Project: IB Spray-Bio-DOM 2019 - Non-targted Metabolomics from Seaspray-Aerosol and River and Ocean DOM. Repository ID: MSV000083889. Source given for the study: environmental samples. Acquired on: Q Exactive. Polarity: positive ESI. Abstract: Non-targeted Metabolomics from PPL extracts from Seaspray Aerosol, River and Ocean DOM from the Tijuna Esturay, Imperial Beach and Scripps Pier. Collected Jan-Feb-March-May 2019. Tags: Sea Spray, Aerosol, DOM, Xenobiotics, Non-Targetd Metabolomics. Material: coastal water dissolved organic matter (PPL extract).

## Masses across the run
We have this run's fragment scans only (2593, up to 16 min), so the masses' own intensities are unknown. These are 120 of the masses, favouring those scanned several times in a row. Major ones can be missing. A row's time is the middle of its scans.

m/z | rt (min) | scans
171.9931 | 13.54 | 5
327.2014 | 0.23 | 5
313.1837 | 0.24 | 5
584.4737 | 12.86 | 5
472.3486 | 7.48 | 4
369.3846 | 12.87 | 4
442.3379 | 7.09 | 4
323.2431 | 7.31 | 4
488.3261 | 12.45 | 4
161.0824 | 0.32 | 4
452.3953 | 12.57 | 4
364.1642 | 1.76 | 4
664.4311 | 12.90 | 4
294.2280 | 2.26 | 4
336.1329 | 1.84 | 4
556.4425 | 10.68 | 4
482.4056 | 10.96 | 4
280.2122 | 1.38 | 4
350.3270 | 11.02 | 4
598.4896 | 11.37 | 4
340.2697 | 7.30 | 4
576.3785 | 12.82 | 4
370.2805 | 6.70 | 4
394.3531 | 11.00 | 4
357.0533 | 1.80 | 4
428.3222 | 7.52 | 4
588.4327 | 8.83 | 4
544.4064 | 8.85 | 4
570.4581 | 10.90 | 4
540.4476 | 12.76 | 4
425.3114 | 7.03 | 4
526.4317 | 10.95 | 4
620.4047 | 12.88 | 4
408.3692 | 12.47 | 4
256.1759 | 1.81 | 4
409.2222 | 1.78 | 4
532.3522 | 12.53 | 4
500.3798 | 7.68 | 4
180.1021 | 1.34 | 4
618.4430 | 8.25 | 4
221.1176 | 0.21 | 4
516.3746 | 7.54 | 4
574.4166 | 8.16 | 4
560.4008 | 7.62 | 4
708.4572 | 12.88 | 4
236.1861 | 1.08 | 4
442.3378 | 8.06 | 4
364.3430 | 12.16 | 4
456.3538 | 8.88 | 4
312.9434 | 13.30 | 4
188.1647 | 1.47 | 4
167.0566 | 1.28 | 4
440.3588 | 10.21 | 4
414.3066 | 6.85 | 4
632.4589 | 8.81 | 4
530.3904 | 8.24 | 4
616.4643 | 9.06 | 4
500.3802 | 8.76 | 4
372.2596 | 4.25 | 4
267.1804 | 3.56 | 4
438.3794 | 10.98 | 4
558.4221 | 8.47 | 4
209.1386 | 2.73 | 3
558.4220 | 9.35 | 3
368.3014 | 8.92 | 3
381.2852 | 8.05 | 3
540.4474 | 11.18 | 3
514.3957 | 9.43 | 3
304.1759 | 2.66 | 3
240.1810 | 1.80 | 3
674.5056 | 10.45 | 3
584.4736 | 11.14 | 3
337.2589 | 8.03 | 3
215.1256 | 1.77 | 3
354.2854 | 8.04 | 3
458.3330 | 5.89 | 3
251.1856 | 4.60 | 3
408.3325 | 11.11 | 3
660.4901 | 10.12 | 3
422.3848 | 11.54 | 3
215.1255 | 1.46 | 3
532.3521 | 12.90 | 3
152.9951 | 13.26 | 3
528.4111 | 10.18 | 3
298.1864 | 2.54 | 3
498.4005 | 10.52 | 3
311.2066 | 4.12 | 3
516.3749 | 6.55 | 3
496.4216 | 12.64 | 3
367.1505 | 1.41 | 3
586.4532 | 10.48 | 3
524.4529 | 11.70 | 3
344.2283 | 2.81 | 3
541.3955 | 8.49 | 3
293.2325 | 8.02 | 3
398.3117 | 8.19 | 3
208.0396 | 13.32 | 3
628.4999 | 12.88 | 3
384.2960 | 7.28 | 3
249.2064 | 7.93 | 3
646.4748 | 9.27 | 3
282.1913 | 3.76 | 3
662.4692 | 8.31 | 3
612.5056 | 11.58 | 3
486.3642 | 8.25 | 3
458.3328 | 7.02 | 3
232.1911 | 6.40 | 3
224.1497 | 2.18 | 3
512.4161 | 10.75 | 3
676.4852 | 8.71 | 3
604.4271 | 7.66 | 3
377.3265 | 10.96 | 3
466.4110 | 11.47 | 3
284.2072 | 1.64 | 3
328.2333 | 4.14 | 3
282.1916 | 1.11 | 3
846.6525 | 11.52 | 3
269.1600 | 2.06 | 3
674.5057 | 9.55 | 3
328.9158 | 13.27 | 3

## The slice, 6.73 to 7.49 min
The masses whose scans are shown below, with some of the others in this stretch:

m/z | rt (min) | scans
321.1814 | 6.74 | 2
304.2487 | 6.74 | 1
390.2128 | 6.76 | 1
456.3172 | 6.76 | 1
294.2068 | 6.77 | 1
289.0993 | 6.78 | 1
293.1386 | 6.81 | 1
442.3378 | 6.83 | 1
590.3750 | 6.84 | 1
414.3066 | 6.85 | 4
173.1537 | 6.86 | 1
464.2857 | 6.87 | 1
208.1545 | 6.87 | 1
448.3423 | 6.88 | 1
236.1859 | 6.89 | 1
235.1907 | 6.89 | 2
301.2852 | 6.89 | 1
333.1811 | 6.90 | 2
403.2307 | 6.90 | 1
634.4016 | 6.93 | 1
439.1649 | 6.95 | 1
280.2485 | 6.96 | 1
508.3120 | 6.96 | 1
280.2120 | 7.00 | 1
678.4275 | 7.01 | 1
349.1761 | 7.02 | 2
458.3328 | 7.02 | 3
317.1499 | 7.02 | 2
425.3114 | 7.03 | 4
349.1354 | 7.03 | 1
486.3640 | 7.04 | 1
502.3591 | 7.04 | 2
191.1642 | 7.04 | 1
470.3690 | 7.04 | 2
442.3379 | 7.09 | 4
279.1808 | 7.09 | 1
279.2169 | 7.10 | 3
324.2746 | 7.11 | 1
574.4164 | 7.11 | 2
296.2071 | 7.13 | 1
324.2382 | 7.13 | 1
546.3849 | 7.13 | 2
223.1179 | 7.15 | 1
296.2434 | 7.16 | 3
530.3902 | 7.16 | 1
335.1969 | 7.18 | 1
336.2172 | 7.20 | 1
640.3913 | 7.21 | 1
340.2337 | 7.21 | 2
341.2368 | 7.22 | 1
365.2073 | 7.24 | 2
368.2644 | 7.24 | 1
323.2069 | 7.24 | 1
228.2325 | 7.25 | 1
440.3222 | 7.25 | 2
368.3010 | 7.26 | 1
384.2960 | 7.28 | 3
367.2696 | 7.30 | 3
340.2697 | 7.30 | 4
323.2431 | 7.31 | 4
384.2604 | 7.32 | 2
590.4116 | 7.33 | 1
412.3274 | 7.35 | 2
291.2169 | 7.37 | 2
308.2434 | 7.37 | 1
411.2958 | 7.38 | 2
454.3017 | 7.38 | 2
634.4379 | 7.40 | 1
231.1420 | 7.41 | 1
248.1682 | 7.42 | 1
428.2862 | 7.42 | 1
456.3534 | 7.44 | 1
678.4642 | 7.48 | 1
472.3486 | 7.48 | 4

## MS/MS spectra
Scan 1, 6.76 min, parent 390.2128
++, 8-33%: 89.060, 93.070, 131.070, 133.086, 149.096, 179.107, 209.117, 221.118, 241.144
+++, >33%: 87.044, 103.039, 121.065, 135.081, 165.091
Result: Tentatively O=C(O)COCCOCCOCCOCCOCCOc1ccccc1 (C18H28O8, [M+NH4]+). Confidence 0.53.
Candidates for C18H28O8 [M+NH4]+, with the chance of each:
O=C(O)COCCOCCOCCOCCOCCOc1ccccc1: 0.53
other: 0.47
Peaks:
241.144 = C13H21O4+ loss of C5H11NO4
209.117 = C12H17O3+ loss of C6H15NO5
179.107 = C11H15O2+
165.091 = C10H13O2+
149.096 = C10H13O+
135.081 = C9H11O+
131.070 = C6H11O3+
121.065 = C8H9O+
103.039 = C4H7O3+
93.070 = C7H9+
89.060 = C4H9O2+
87.044 = C4H7O2+

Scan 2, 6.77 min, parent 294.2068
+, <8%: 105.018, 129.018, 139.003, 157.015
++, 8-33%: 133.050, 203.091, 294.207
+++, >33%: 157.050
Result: Composition C17H28NO3+; not identified further. This scan alone may not settle the call. Much of the strong signal is not assigned to this ion.

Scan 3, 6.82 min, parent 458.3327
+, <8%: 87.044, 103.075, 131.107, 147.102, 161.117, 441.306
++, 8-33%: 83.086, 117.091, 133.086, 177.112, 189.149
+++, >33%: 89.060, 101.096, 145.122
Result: Tentative composition C21H48NO9+. Confidence 0.68.
Peaks:
441.306 = C21H45O9+ loss of NH3
189.149 = C10H21O3+
177.112 = C8H17O4+
145.122 = C8H17O2+
117.091 = C6H13O2+
103.075 = C5H11O2+
101.096 = C6H13O+
89.060 = C4H9O2+
87.044 = C4H7O2+
83.086 = C6H11+

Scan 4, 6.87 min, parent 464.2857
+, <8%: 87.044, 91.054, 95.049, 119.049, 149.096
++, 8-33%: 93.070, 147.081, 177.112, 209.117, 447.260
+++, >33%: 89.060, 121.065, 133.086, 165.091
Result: Tentatively OCCOCCOCCOCCOCCOCCOCCOCCOc1ccccc1 (C22H38O9, [M+NH4]+). Confidence 0.68. Likely class: Phenol ethers.
Candidates for C22H38O9 [M+NH4]+, with the chance of each:
OCCOCCOCCOCCOCCOCCOCCOCCOc1ccccc1: 0.68
other: 0.32
Peaks:
447.260 = C22H39O9+ loss of NH3
209.117 = C12H17O3+
177.112 = C8H17O4+
165.091 = C10H13O2+
147.081 = C10H11O+
121.065 = C8H9O+
95.049 = C6H7O+
93.070 = C7H9+
91.054 = C7H7+
89.060 = C4H9O2+
87.044 = C4H7O2+

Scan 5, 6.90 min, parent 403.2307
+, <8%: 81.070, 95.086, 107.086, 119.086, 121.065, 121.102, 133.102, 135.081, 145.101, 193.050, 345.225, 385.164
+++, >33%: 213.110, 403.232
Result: Tentative composition C18H36NaO8+. Another ion of the same compound would help confirm this. Confidence 0.66.
Peaks:
403.232 = C18H36NaO8+ (precursor)
345.225 = C16H34NaO6+ loss of C2H2O2
213.110 = C9H18NaO4+ loss of C9H18O4
135.081 = C9H11O+
121.102 = C9H13+
121.065 = C8H9O+
119.086 = C9H11+
107.086 = C8H11+
95.086 = C7H11+

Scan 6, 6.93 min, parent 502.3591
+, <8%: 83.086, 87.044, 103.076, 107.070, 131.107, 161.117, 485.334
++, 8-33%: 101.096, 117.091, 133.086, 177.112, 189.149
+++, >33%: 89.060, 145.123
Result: Tentative composition C23H52NO10+. Another ion of the same compound would help confirm this. Confidence 0.88.
Peaks:
189.149 = C10H21O3+
177.112 = C8H17O4+
145.123 = C8H17O2+
117.091 = C6H13O2+
101.096 = C6H13O+
89.060 = C4H9O2+
87.044 = C4H7O2+
83.086 = C6H11+

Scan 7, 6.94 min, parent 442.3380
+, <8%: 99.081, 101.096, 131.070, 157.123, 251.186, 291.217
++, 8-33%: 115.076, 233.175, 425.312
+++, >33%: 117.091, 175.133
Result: Tentatively PPG (7), CC(O)COC(C)COC(C)COC(C)COC(C)COC(C)COC(C)CO (C21H44O8, [M+NH4]+). Confidence 0.67.
Candidates for C21H44O8 [M+NH4]+, with the chance of each:
PPG (7), CC(O)COC(C)COC(C)COC(C)COC(C)COC(C)COC(C)CO: 0.67
CC(O)COCC(C)OCC(C)OCC(C)OCC(C)OCC(C)OCC(C)O: 0.04
other: 0.29
Peaks:
425.312 = C21H45O8+ loss of NH3
233.175 = C12H25O4+
175.133 = C9H19O3+
131.070 = C6H11O3+
117.091 = C6H13O2+
115.076 = C6H11O2+
101.096 = C6H13O+
99.081 = C6H11O+

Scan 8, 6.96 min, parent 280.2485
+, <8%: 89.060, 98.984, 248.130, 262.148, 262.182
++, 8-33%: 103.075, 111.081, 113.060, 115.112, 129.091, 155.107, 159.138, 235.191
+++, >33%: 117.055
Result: Tentative composition C14H34NO4+. This spectrum alone may not be enough to confirm it. Confidence 0.74.
Candidates for C14H30O4 [M+NH4]+, with the chance of each:
1-[2-[2-(2-butoxyethoxy)ethoxy]ethoxy]butane, CCCCOCCOCCOCCOCCCC: 0.44
CC(C)COCCOCCOCCOCC(C)C: 0.03
other: 0.53
Peaks:
235.191 = C12H27O4+ loss of C2H7N
129.091 = C7H13O2+
117.055 = C5H9O3+
115.112 = C7H15O+
113.060 = C6H9O2+
111.081 = C7H11O+
103.075 = C5H11O2+

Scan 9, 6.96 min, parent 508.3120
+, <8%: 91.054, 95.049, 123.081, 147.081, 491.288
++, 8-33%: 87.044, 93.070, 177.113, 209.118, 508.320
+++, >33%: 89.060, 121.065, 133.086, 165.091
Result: [M+NH4]+ of C24H42O10, probably OCCOCCOCCOCCOCCOCCOCCOCCOCCOc1ccccc1. Confidence 0.76.
Candidates for C24H42O10 [M+NH4]+, with the chance of each:
OCCOCCOCCOCCOCCOCCOCCOCCOCCOc1ccccc1: 0.76
other: 0.24
Peaks:
209.118 = C12H17O3+ from *CCOCCOCCOc1ccccc1
177.113 = C8H17O4+ from *CCOCCOCCOCCO
165.091 = C10H13O2+ from *CCOCCOc1ccccc1
147.081 = C10H11O+
121.065 = C8H9O+ from *CCOc1ccccc1
95.049 = C6H7O+ from *Oc1ccccc1
93.070 = C7H9+
91.054 = C7H7+
89.060 = C4H9O2+ from *CCOCCO
87.044 = C4H7O2+

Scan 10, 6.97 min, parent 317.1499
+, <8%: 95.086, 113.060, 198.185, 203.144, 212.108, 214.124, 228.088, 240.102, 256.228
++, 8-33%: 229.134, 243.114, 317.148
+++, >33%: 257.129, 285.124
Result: Ion C17H21N2O4+, likely [M+H]+ of C17H20N2O4; structure open. Confidence 0.84.
Peaks:
317.148 = C17H21N2O4+ (precursor)
285.124 = C16H17N2O3+ loss of CH4O
257.129 = C15H17N2O2+ loss of C2H4O2
243.114 = C14H15N2O2+ loss of C3H6O2
240.102 = C15H14NO2+ loss of C2H7NO2
229.134 = C14H17N2O+ loss of C3H4O3
212.108 = C14H14NO+ loss of C3H7NO3

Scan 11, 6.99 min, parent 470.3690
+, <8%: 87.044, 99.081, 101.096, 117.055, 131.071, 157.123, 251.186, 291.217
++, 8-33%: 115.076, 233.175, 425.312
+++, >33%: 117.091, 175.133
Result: Ion C23H52NO8+, likely [M+NH4]+ of C23H48O8; structure open. This scan alone may not settle the call. Confidence 0.88.
Candidates for C23H48O8 [M+NH4]+, with the chance of each:
CCOC(C)COC(C)COC(C)COC(C)COC(C)COC(C)COC(C)CO: 0.19
CCOCC(C)OCC(C)OCC(C)OCC(C)OCC(C)OCC(C)OCC(C)O: 0.18
other: 0.63
Peaks:
425.312 = C21H45O8+ loss of C2H7N
233.175 = C12H25O4+
175.133 = C9H19O3+
117.091 = C6H13O2+
117.055 = C5H9O3+
115.076 = C6H11O2+
99.081 = C6H11O+

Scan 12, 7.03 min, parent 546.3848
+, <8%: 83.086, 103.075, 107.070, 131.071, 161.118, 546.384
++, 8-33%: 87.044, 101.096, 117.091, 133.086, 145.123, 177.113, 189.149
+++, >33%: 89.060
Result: Tentative composition C25H56NO11+. Another ion of the same compound would help confirm this. Confidence 0.76.
Peaks:
546.384 = C25H56NO11+ (precursor)
189.149 = C10H21O3+
177.113 = C8H17O4+
145.123 = C8H17O2+
117.091 = C6H13O2+
107.070 = C4H11O3+
101.096 = C6H13O+
89.060 = C4H9O2+
87.044 = C4H7O2+
83.086 = C6H11+

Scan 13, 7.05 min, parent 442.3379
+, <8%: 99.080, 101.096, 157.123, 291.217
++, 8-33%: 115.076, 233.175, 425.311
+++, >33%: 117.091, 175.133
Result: Tentatively PPG (7), CC(O)COC(C)COC(C)COC(C)COC(C)COC(C)COC(C)CO (C21H44O8, [M+NH4]+). Confidence 0.67.
Candidates for C21H44O8 [M+NH4]+, with the chance of each:
PPG (7), CC(O)COC(C)COC(C)COC(C)COC(C)COC(C)COC(C)CO: 0.67
CC(O)COCC(C)OCC(C)OCC(C)OCC(C)OCC(C)OCC(C)O: 0.04
other: 0.29
Peaks:
425.311 = C21H45O8+ loss of NH3
233.175 = C12H25O4+
175.133 = C9H19O3+
117.091 = C6H13O2+
115.076 = C6H11O2+
101.096 = C6H13O+
99.080 = C6H11O+

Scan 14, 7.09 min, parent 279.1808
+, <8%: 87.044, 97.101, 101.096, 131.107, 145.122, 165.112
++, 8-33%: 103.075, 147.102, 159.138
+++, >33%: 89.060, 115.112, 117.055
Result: Ion C13H27O6+, likely [M+H]+ of C13H26O6; structure open. Confidence 0.88.
Peaks:
165.112 = C7H17O4+ loss of C6H10O2
159.138 = C9H19O2+ loss of C4H8O4
147.102 = C7H15O3+ loss of C6H12O3
145.122 = C8H17O2+ loss of C5H10O4
117.055 = C5H9O3+ loss of C8H18O3
115.112 = C7H15O+ loss of C6H12O5
103.075 = C5H11O2+ loss of C8H16O4
89.060 = C4H9O2+ loss of C9H18O4
87.044 = C4H7O2+ loss of C9H20O4

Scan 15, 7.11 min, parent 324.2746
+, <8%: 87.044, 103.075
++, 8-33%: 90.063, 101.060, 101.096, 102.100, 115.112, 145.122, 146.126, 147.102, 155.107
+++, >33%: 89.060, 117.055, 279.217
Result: Mass differences fit C2H7N to 279.217. Fragments with one fitting formula: 117.055 C5H9O3+, 115.112 C7H15O+, 103.075 C5H11O2+, 101.096 C6H13O+, 101.060 C5H9O2+, 89.060 C4H9O2+, 87.044 C4H7O2+.

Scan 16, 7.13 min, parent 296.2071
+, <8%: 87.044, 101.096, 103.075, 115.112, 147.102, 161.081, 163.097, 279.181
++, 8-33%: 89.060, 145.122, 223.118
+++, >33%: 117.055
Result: Elutes with scan 14, and the two masses fit one molecule, C13H26O6, as [M+H]+ there and [M+NH4]+ here. Tentatively methyl 2-[2-[2-(2-butoxyethoxy)ethoxy]ethoxy]acetate, CCCCOCCOCCOCCOCC(=O)OC (C13H26O6, [M+NH4]+). Confidence 0.66.
Candidates for C13H26O6 [M+NH4]+, with the chance of each:
methyl 2-[2-[2-(2-butoxyethoxy)ethoxy]ethoxy]acetate, CCCCOCCOCCOCCOCC(=O)OC: 0.66
other: 0.34
Peaks:
279.181 = C13H27O6+ loss of NH3
223.118 = C9H19O6+ loss of C4H11N
145.122 = C8H17O2+ loss of C5H13NO4
117.055 = C5H9O3+
101.096 = C6H13O+ loss of C7H17NO5
89.060 = C4H9O2+

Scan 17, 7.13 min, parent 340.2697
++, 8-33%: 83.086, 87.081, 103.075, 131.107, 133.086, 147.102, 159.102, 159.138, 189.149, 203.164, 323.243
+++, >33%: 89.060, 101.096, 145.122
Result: Tentatively 2-[2-[4-[2-(2-butoxyethoxy)ethoxy]butoxy]ethoxy]ethanol, CCCCOCCOCCOCCCCOCCOCCO or a related isomer (C16H34O6, [M+NH4]+). Confidence 0.51.
Peaks:
323.243 = C16H35O6+ loss of NH3
159.138 = C9H19O2+
159.102 = C8H15O3+
147.102 = C7H15O3+
145.122 = C8H17O2+
131.107 = C7H15O2+
103.075 = C5H11O2+
101.096 = C6H13O+
89.060 = C4H9O2+
87.081 = C5H11O+
83.086 = C6H11+

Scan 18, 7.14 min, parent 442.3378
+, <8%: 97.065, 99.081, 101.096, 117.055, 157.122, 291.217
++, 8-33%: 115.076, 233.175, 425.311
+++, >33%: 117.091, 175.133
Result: Tentatively PPG (7), CC(O)COC(C)COC(C)COC(C)COC(C)COC(C)COC(C)CO (C21H44O8, [M+NH4]+). Confidence 0.67.
Candidates for C21H44O8 [M+NH4]+, with the chance of each:
PPG (7), CC(O)COC(C)COC(C)COC(C)COC(C)COC(C)COC(C)CO: 0.67
CC(O)COCC(C)OCC(C)OCC(C)OCC(C)OCC(C)OCC(C)O: 0.04
other: 0.29
Peaks:
425.311 = C21H45O8+ loss of NH3
233.175 = C12H25O4+
175.133 = C9H19O3+
117.091 = C6H13O2+
115.076 = C6H11O2+
101.096 = C6H13O+
99.081 = C6H11O+

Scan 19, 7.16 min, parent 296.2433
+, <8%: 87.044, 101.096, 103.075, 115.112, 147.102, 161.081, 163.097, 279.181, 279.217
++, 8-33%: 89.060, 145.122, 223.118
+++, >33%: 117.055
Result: Ion C14H34NO5+, likely [M+NH4]+ of C14H30O5; structure open. Confidence 0.87.
Peaks:
147.102 = C7H15O3+
145.122 = C8H17O2+
117.055 = C5H9O3+
101.096 = C6H13O+
89.060 = C4H9O2+

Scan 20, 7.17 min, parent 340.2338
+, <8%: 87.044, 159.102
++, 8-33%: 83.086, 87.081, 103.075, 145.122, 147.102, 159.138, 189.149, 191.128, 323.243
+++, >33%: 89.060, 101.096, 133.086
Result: Ion C15H34NO7+, likely [M+NH4]+ of C15H30O7; structure open. Confidence 0.87.
Peaks:
191.128 = C9H19O4+ loss of C6H15NO3
189.149 = C10H21O3+ loss of C5H13NO4
159.138 = C9H19O2+ loss of C6H15NO5
159.102 = C8H15O3+
147.102 = C7H15O3+ loss of C8H19NO4
145.122 = C8H17O2+ loss of C7H17NO5
103.075 = C5H11O2+
101.096 = C6H13O+
89.060 = C4H9O2+
87.081 = C5H11O+
87.044 = C4H7O2+
83.086 = C6H11+

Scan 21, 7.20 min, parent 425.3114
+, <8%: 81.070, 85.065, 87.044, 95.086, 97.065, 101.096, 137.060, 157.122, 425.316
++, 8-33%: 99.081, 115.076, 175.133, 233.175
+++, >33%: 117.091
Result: This mass peaks at the same time as that of scan 7, and the two masses fit one molecule, C21H44O8, as [M+NH4]+ there and [M+H]+ here. Likely PPG (7), CC(O)COC(C)COC(C)COC(C)COC(C)COC(C)COC(C)CO or a close isomer (C21H44O8, [M+H]+). Confidence 0.83.
Candidates for C21H44O8 [M+H]+, with the chance of each:
PPG (7), CC(O)COC(C)COC(C)COC(C)COC(C)COC(C)COC(C)CO: 0.30
CC(O)COCC(C)OCC(C)OCC(C)OCC(C)OCC(C)OCC(C)O: 0.05
OCCCOCCCOCCCOCCCOCCCOCCCOCCCO: 0.04
other: 0.61
Peaks:
425.316 = C21H45O8+ (precursor)
233.175 = C12H25O4+ loss of C9H20O4
175.133 = C9H19O3+
157.122 = C9H17O2+
117.091 = C6H13O2+
115.076 = C6H11O2+
101.096 = C6H13O+
99.081 = C6H11O+
97.065 = C6H9O+
81.070 = C6H9+

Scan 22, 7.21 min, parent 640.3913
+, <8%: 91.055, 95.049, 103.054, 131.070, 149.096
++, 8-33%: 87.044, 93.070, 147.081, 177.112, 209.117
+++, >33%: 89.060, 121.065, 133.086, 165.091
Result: [M+NH4]+ of C30H54O13, probably OCCOCCOCCOCCOCCOCCOCCOCCOCCOCCOCCOCCOc1ccccc1. Confidence 0.75.
Candidates for C30H54O13 [M+NH4]+, with the chance of each:
OCCOCCOCCOCCOCCOCCOCCOCCOCCOCCOCCOCCOc1ccccc1: 0.75
other: 0.25
Peaks:
209.117 = C12H17O3+ from *CCOCCOCCOc1ccccc1
177.112 = C8H17O4+ from *CCOCCOCCOCCO
165.091 = C10H13O2+ from *CCOCCOc1ccccc1
147.081 = C10H11O+
131.070 = C6H11O3+
121.065 = C8H9O+ from *CCOc1ccccc1
103.054 = C8H7+
95.049 = C6H7O+ from *Oc1ccccc1
93.070 = C7H9+
91.055 = C7H7+
89.060 = C4H9O2+ from *CCOCCO
87.044 = C4H7O2+

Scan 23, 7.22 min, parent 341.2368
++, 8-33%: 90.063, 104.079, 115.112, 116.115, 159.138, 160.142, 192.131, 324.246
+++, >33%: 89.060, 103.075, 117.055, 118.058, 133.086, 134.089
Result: Ion C15H34NO7+, likely [M+NH4]+ of C15H30O7; structure open. The selected precursor is its M+1 isotope peak. Confidence 0.79.

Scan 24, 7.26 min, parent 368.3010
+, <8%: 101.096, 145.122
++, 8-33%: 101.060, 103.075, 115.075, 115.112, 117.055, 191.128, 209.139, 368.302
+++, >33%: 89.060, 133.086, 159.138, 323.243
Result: Ion C18H42NO6+, likely [M+NH4]+ of C18H38O6; structure open. Confidence 0.82. Likely class: Organooxygen compounds.
Peaks:
368.302 = C18H42NO6+ (precursor)
323.243 = C16H35O6+ loss of C2H7N
209.139 = C9H21O5+ loss of C9H21NO
191.128 = C9H19O4+
159.138 = C9H19O2+
145.122 = C8H17O2+
117.055 = C5H9O3+
115.112 = C7H15O+
115.075 = C6H11O2+
103.075 = C5H11O2+
101.096 = C6H13O+
101.060 = C5H9O2+
89.060 = C4H9O2+

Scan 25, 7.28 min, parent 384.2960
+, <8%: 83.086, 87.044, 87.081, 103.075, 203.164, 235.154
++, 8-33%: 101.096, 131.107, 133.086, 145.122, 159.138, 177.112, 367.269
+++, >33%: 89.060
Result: Tentatively CCCCCCOCCOCCOCCOCCOCCOCCO or a related isomer (C18H38O7, [M+NH4]+). Confidence 0.50. Likely class: Organooxygen compounds.
Peaks:
367.269 = C18H39O7+ loss of NH3
203.164 = C11H23O3+
177.112 = C8H17O4+
159.138 = C9H19O2+
145.122 = C8H17O2+
131.107 = C7H15O2+
103.075 = C5H11O2+
101.096 = C6H13O+
89.060 = C4H9O2+
87.081 = C5H11O+
87.044 = C4H7O2+
83.086 = C6H11+

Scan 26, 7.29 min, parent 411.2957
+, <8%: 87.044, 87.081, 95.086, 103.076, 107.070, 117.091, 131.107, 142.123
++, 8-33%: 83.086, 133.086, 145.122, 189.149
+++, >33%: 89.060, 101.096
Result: Ion C20H43O8+, likely [M+H]+ of C20H42O8; structure open. Confidence 0.88.
Peaks:
189.149 = C10H21O3+
145.122 = C8H17O2+
131.107 = C7H15O2+
117.091 = C6H13O2+
101.096 = C6H13O+
89.060 = C4H9O2+
87.044 = C4H7O2+
83.086 = C6H11+

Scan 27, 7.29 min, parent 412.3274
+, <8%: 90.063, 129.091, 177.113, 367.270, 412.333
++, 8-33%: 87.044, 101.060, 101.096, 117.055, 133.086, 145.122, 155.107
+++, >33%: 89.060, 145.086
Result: Ion C20H46NO7+, likely [M+NH4]+ of C20H42O7; structure open. Confidence 0.86.
Peaks:
367.270 = C18H39O7+ loss of C2H7N
177.113 = C8H17O4+
155.107 = C9H15O2+
145.122 = C8H17O2+
145.086 = C7H13O3+
129.091 = C7H13O2+
117.055 = C5H9O3+
101.096 = C6H13O+
101.060 = C5H9O2+
89.060 = C4H9O2+
87.044 = C4H7O2+

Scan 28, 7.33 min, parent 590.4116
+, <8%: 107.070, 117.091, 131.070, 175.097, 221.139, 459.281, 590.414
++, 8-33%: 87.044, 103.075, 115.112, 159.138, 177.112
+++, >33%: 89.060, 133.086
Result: Ion C27H60NO12+, likely [M+NH4]+ of C27H56O12; structure open. Confidence 0.75.
Candidates for C27H56O12 [M+NH4]+, with the chance of each:
CC(CO)OCC(C)OCC(C)OCC(C)OCC(C)OCCOCCOCCOCCOCCOCCO (in silico): 0.13
CCC(C)COCCOCCOCCOCCOCCOCCOCCOCCOCCOCCOCCO: 0.07
CCCCCOCCOCCOCCOCCOCCOCCOCCOCCOCCOCCOCCO: 0.03
other: 0.77
Peaks:
590.414 = C27H60NO12+ (precursor)
459.281 = C20H43O11+ loss of C7H17NO
177.112 = C8H17O4+
175.097 = C8H15O4+
159.138 = C9H19O2+
131.070 = C6H11O3+
117.091 = C6H13O2+
115.112 = C7H15O+
103.075 = C5H11O2+
89.060 = C4H9O2+
87.044 = C4H7O2+

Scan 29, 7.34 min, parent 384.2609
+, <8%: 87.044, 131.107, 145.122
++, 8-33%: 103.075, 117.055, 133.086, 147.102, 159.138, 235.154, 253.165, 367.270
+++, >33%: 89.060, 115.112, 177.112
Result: Ion C17H38NO8+, likely [M+NH4]+ of C17H34O8; structure open. This scan alone may not settle the call. Confidence 0.82.
Candidates for C17H34O8 [M+NH4]+, with the chance of each:
CCCCOCCOCCOCCOCCOCCOCC(=O)OC: 0.43
other: 0.57
Peaks:
253.165 = C11H25O6+ loss of C6H13NO2
235.154 = C11H23O5+ loss of C6H15NO3
177.112 = C8H17O4+
159.138 = C9H19O2+
147.102 = C7H15O3+
145.122 = C8H17O2+
131.107 = C7H15O2+
117.055 = C5H9O3+
115.112 = C7H15O+
103.075 = C5H11O2+
89.060 = C4H9O2+
87.044 = C4H7O2+

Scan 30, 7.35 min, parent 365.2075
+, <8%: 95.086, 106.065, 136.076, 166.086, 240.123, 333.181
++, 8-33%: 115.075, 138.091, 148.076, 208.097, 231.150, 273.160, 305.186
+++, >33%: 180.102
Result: Ion C19H29N2O5+, likely [M+H]+ of C19H28N2O5; structure open. Confidence 0.87.
Peaks:
333.181 = C18H25N2O4+ loss of CH4O
305.186 = C17H25N2O3+ loss of C2H4O2
273.160 = C16H21N2O2+ loss of C3H8O3
231.150 = C14H19N2O+ loss of C5H10O4
208.097 = C11H14NO3+ loss of C8H15NO2
180.102 = C10H14NO2+ loss of C9H15NO3
166.086 = C9H12NO2+ loss of C10H17NO3
148.076 = C9H10NO+
138.091 = C8H12NO+
136.076 = C8H10NO+
115.075 = C6H11O2+
95.086 = C7H11+

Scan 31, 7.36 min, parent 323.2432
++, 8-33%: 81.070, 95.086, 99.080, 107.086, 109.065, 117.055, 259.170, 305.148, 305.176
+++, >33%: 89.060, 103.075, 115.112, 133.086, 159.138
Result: This mass peaks at the same time as that of scan 17, and together they fit one molecule, C16H34O6, as [M+NH4]+ there and [M+H]+ here. That would make the ion C16H35O6+.
Peaks:
159.138 = C9H19O2+ loss of C7H16O4
117.055 = C5H9O3+
115.112 = C7H15O+
109.065 = C7H9O+
107.086 = C8H11+
103.075 = C5H11O2+
99.080 = C6H11O+
95.086 = C7H11+
89.060 = C4H9O2+
81.070 = C6H9+

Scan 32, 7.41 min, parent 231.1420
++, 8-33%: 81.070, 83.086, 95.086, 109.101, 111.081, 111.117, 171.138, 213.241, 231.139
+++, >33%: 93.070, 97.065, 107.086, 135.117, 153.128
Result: Tentative composition C12H23O2S+. Confidence 0.56.
Candidates for C12H24O3S [M+H-H2O]+, with the chance of each:
O=C(CCCCCCCCCO)OCCS (in silico): 0.10
other: 0.90
Peaks:
171.138 = C10H19O2+ loss of C2H4S
153.128 = C10H17O+ loss of C2H6OS
135.117 = C10H15+
111.117 = C8H15+ loss of C4H8O2S
111.081 = C7H11O+ loss of C5H12OS
109.101 = C8H13+ loss of C4H10O2S
107.086 = C8H11+
97.065 = C6H9O+ loss of C6H14OS
95.086 = C7H11+ loss of C5H12O2S
93.070 = C7H9+
83.086 = C6H11+ loss of C6H12O2S
81.070 = C6H9+ loss of C6H14O2S

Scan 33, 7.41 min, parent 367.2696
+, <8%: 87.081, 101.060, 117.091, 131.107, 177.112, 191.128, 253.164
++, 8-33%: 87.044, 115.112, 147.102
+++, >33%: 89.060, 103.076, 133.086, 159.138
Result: Comes out with scan 25, and together they fit one molecule, C18H38O7, as [M+NH4]+ there and [M+H]+ here. That would make the ion C18H39O7+.
Peaks:
253.164 = C11H25O6+ loss of C7H14O
191.128 = C9H19O4+ loss of C9H20O3
177.112 = C8H17O4+ loss of C10H22O3
159.138 = C9H19O2+
147.102 = C7H15O3+
131.107 = C7H15O2+
117.091 = C6H13O2+
115.112 = C7H15O+
103.076 = C5H11O2+
101.060 = C5H9O2+
89.060 = C4H9O2+
87.081 = C5H11O+
87.044 = C4H7O2+

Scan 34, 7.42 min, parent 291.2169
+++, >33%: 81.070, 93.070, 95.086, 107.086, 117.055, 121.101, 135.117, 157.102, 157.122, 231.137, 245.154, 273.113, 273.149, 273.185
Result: Tentative composition C15H31O5+. This scan alone may not settle the call. Confidence 0.83.
Peaks:
157.122 = C9H17O2+ loss of C6H14O3
157.102 = C12H13+
135.117 = C10H15+
121.101 = C9H13+
117.055 = C5H9O3+ loss of C10H22O2
107.086 = C8H11+
95.086 = C7H11+
93.070 = C7H9+
81.070 = C6H9+

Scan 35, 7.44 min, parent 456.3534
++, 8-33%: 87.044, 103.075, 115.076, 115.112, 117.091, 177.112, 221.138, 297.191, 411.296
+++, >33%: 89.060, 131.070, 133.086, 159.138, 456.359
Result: Ion C22H50NO8+, likely [M+NH4]+ of C22H46O8; structure open. Confidence 0.88.
Peaks:
411.296 = C20H43O8+ loss of C2H7N
297.191 = C13H29O7+ loss of C9H21NO
221.138 = C10H21O5+
177.112 = C8H17O4+
159.138 = C9H19O2+
131.070 = C6H11O3+
117.091 = C6H13O2+
115.112 = C7H15O+
115.076 = C6H11O2+
103.075 = C5H11O2+
89.060 = C4H9O2+
87.044 = C4H7O2+

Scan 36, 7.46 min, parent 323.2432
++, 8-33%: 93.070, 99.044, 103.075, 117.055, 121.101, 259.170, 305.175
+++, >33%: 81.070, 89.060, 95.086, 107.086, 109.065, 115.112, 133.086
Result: This mass peaks at the same time as that of scan 17, and the two masses fit one molecule, C16H34O6, as [M+NH4]+ there and [M+H]+ here. So this ion is probably C16H35O6+.
Peaks:
121.101 = C9H13+
117.055 = C5H9O3+
115.112 = C7H15O+
109.065 = C7H9O+
107.086 = C8H11+
103.075 = C5H11O2+
99.044 = C5H7O2+
95.086 = C7H11+
93.070 = C7H9+
89.060 = C4H9O2+
81.070 = C6H9+

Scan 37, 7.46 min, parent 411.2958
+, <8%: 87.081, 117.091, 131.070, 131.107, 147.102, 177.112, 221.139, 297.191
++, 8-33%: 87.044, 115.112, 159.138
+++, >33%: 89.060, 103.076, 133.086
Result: Ion C20H43O8+, likely [M+H]+ of C20H42O8; structure open. Confidence 0.95.
Peaks:
177.112 = C8H17O4+
159.138 = C9H19O2+
117.091 = C6H13O2+
115.112 = C7H15O+
103.076 = C5H11O2+
89.060 = C4H9O2+
87.044 = C4H7O2+

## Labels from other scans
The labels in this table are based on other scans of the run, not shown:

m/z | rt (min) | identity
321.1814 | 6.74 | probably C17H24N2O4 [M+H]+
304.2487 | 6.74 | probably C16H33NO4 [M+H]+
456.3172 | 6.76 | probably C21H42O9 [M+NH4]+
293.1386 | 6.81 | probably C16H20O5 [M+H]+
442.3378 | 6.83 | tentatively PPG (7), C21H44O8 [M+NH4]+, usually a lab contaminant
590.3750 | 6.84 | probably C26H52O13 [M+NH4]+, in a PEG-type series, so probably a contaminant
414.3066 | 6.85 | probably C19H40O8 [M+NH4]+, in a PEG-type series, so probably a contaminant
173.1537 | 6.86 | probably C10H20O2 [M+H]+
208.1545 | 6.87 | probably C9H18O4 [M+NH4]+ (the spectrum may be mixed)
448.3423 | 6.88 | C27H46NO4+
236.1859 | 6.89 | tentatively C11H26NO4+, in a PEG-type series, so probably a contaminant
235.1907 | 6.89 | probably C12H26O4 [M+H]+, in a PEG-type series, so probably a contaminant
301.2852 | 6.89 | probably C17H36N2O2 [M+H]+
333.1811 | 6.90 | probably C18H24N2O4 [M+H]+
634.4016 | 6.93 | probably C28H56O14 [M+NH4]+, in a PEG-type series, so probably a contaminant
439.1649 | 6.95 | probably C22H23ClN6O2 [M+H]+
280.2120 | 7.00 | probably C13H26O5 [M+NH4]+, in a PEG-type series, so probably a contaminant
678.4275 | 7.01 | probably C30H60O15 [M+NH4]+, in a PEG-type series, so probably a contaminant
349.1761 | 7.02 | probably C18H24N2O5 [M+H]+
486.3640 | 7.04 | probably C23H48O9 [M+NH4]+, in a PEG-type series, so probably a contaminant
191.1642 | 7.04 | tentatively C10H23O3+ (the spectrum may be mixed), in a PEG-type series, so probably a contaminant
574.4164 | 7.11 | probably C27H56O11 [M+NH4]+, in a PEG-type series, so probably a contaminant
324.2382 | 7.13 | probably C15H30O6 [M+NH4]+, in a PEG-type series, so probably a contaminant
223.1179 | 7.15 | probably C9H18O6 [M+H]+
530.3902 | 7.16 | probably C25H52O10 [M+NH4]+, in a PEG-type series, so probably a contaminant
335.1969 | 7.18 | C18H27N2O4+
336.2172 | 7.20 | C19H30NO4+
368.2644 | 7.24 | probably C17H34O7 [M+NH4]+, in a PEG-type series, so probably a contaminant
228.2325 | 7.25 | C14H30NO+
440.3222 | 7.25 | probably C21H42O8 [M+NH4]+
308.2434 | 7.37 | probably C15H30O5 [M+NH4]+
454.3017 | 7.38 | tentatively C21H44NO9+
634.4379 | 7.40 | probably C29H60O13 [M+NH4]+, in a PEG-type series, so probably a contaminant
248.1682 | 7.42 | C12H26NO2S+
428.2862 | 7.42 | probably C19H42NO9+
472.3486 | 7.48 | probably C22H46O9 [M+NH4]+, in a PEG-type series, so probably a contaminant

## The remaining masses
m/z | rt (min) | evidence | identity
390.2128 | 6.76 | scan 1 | tentatively O=C(O)COCCOCCOCCOCCOCCOc1ccccc1, C18H28O8 [M+NH4]+, usually a lab contaminant
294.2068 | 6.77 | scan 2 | probably C17H28NO3+ (the spectrum may be mixed)
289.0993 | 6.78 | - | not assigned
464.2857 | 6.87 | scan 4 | tentatively OCCOCCOCCOCCOCCOCCOCCOCCOc1ccccc1, C22H38O9 [M+NH4]+, usually a lab contaminant
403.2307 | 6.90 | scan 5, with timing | probably [2M+Na]+ of the molecule that gives 208.1545 (C9H18O4)
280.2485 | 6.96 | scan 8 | tentatively C14H34NO4+, in a PEG-type series, so probably a contaminant
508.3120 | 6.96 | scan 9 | likely OCCOCCOCCOCCOCCOCCOCCOCCOCCOc1ccccc1, C24H42O10 [M+NH4]+, usually a lab contaminant
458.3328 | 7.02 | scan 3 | tentatively C21H48NO9+, in a PEG-type series, so probably a contaminant
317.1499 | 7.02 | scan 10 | probably C17H20N2O4 [M+H]+
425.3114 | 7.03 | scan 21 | likely PPG (7) or an isomer, C21H44O8 [M+H]+, usually a lab contaminant
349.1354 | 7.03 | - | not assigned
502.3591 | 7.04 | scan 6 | tentatively C23H52NO10+, in a PEG-type series, so probably a contaminant
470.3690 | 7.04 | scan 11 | probably C23H48O8 [M+NH4]+
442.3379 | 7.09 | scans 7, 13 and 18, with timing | probably [M+NH4]+ of the molecule that gives 425.3114 (likely PPG (7) or an isomer), usually a lab contaminant
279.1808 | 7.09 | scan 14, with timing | probably [M+H]+ of the molecule that gives 296.2071 (C13H26O6), usually a lab contaminant
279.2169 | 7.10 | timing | probably [M+H]+ of the molecule that gives 296.2434 (C14H30O5), in a PEG-type series, so probably a contaminant
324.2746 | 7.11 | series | probably a PEG-type polymer or detergent, in a series 44.026 Da apart in neutral mass
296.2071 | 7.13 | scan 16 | tentatively methyl 2-[2-[2-(2-butoxyethoxy)ethoxy]ethoxy]acetate, C13H26O6 [M+NH4]+, usually a lab contaminant
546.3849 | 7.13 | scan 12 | tentatively C25H56NO11+, in a PEG-type series, so probably a contaminant
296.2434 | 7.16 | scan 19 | probably C14H30O5 [M+NH4]+, in a PEG-type series, so probably a contaminant
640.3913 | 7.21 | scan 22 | likely OCCOCCOCCOCCOCCOCCOCCOCCOCCOCCOCCOCCOc1ccccc1, C30H54O13 [M+NH4]+, usually a lab contaminant
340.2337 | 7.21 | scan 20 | probably C15H30O7 [M+NH4]+
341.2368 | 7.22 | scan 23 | perhaps an isotope peak of C15H34NO7+
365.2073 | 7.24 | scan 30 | probably C19H28N2O5 [M+H]+
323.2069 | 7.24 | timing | probably [M+H]+ of the molecule that gives 340.2337 (C15H30O7)
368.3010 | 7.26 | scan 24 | probably C18H38O6 [M+NH4]+, in a PEG-type series, so probably a contaminant
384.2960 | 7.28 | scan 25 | tentatively CCCCCCOCCOCCOCCOCCOCCOCCO or an isomer, C18H38O7 [M+NH4]+, usually a lab contaminant
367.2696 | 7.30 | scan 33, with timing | probably [M+H]+ of the molecule that gives 384.2960 (tentatively CCCCCCOCCOCCOCCOCCOCCOCCO or an isomer), usually a lab contaminant
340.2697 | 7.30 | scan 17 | tentatively 2-[2-[4-[2-(2-butoxyethoxy)ethoxy]butoxy]ethoxy]ethanol or an isomer, C16H34O6 [M+NH4]+, usually a lab contaminant
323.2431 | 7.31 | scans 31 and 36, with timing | probably [M+H]+ of the molecule that gives 340.2697 (C16H34O6), usually a lab contaminant
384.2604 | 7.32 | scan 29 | probably C17H34O8 [M+NH4]+
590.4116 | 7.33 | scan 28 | probably C27H56O12 [M+NH4]+, in a PEG-type series, so probably a contaminant
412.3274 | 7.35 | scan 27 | probably C20H42O7 [M+NH4]+, in a PEG-type series, so probably a contaminant
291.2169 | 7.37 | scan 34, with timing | probably [M+H]+ of the molecule that gives 308.2434 (C15H30O5)
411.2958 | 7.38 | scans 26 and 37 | probably C20H42O8 [M+H]+, in a PEG-type series, so probably a contaminant
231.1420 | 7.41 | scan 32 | tentatively C12H23O2S+
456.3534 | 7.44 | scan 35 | probably C22H46O8 [M+NH4]+, in a PEG-type series, so probably a contaminant
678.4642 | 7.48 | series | probably a PEG-type polymer or detergent, in a series 44.026 Da apart in neutral mass

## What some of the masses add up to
- At 6.87 min, 2 masses probably come from one molecule, C9H18O4: 208.1545 [M+NH4]+ and 403.2307 [2M+Na]+.
- At 7.03 min, 2 masses probably come from one molecule, likely PPG (7) or an isomer (C21H44O8), usually a lab contaminant: 425.3114 [M+H]+ and 442.3379 [M+NH4]+.
- At 7.13 min, 2 masses probably come from one molecule, tentatively methyl 2-[2-[2-(2-butoxyethoxy)ethoxy]ethoxy]acetate (C13H26O6), usually a lab contaminant: 296.2071 [M+NH4]+ and 279.1808 [M+H]+.
- At 7.16 min, 2 masses probably come from one molecule, C14H30O5, in a PEG-type series, so probably a contaminant: 296.2434 [M+NH4]+ and 279.2169 [M+H]+.
- At 7.21 min, 2 masses probably come from one molecule, C15H30O7: 340.2337 [M+NH4]+ and 323.2069 [M+H]+.
- At 7.28 min, 2 masses probably come from one molecule, tentatively CCCCCCOCCOCCOCCOCCOCCOCCO or an isomer (C18H38O7), usually a lab contaminant: 384.2960 [M+NH4]+ and 367.2696 [M+H]+.
- At 7.30 min, 2 masses probably come from one molecule, tentatively 2-[2-[4-[2-(2-butoxyethoxy)ethoxy]butoxy]ethoxy]ethanol or an isomer (C16H34O6), usually a lab contaminant: 340.2697 [M+NH4]+ and 323.2431 [M+H]+.
- At 7.37 min, 2 masses probably come from one molecule, C15H30O5: 308.2434 [M+NH4]+ and 291.2169 [M+H]+.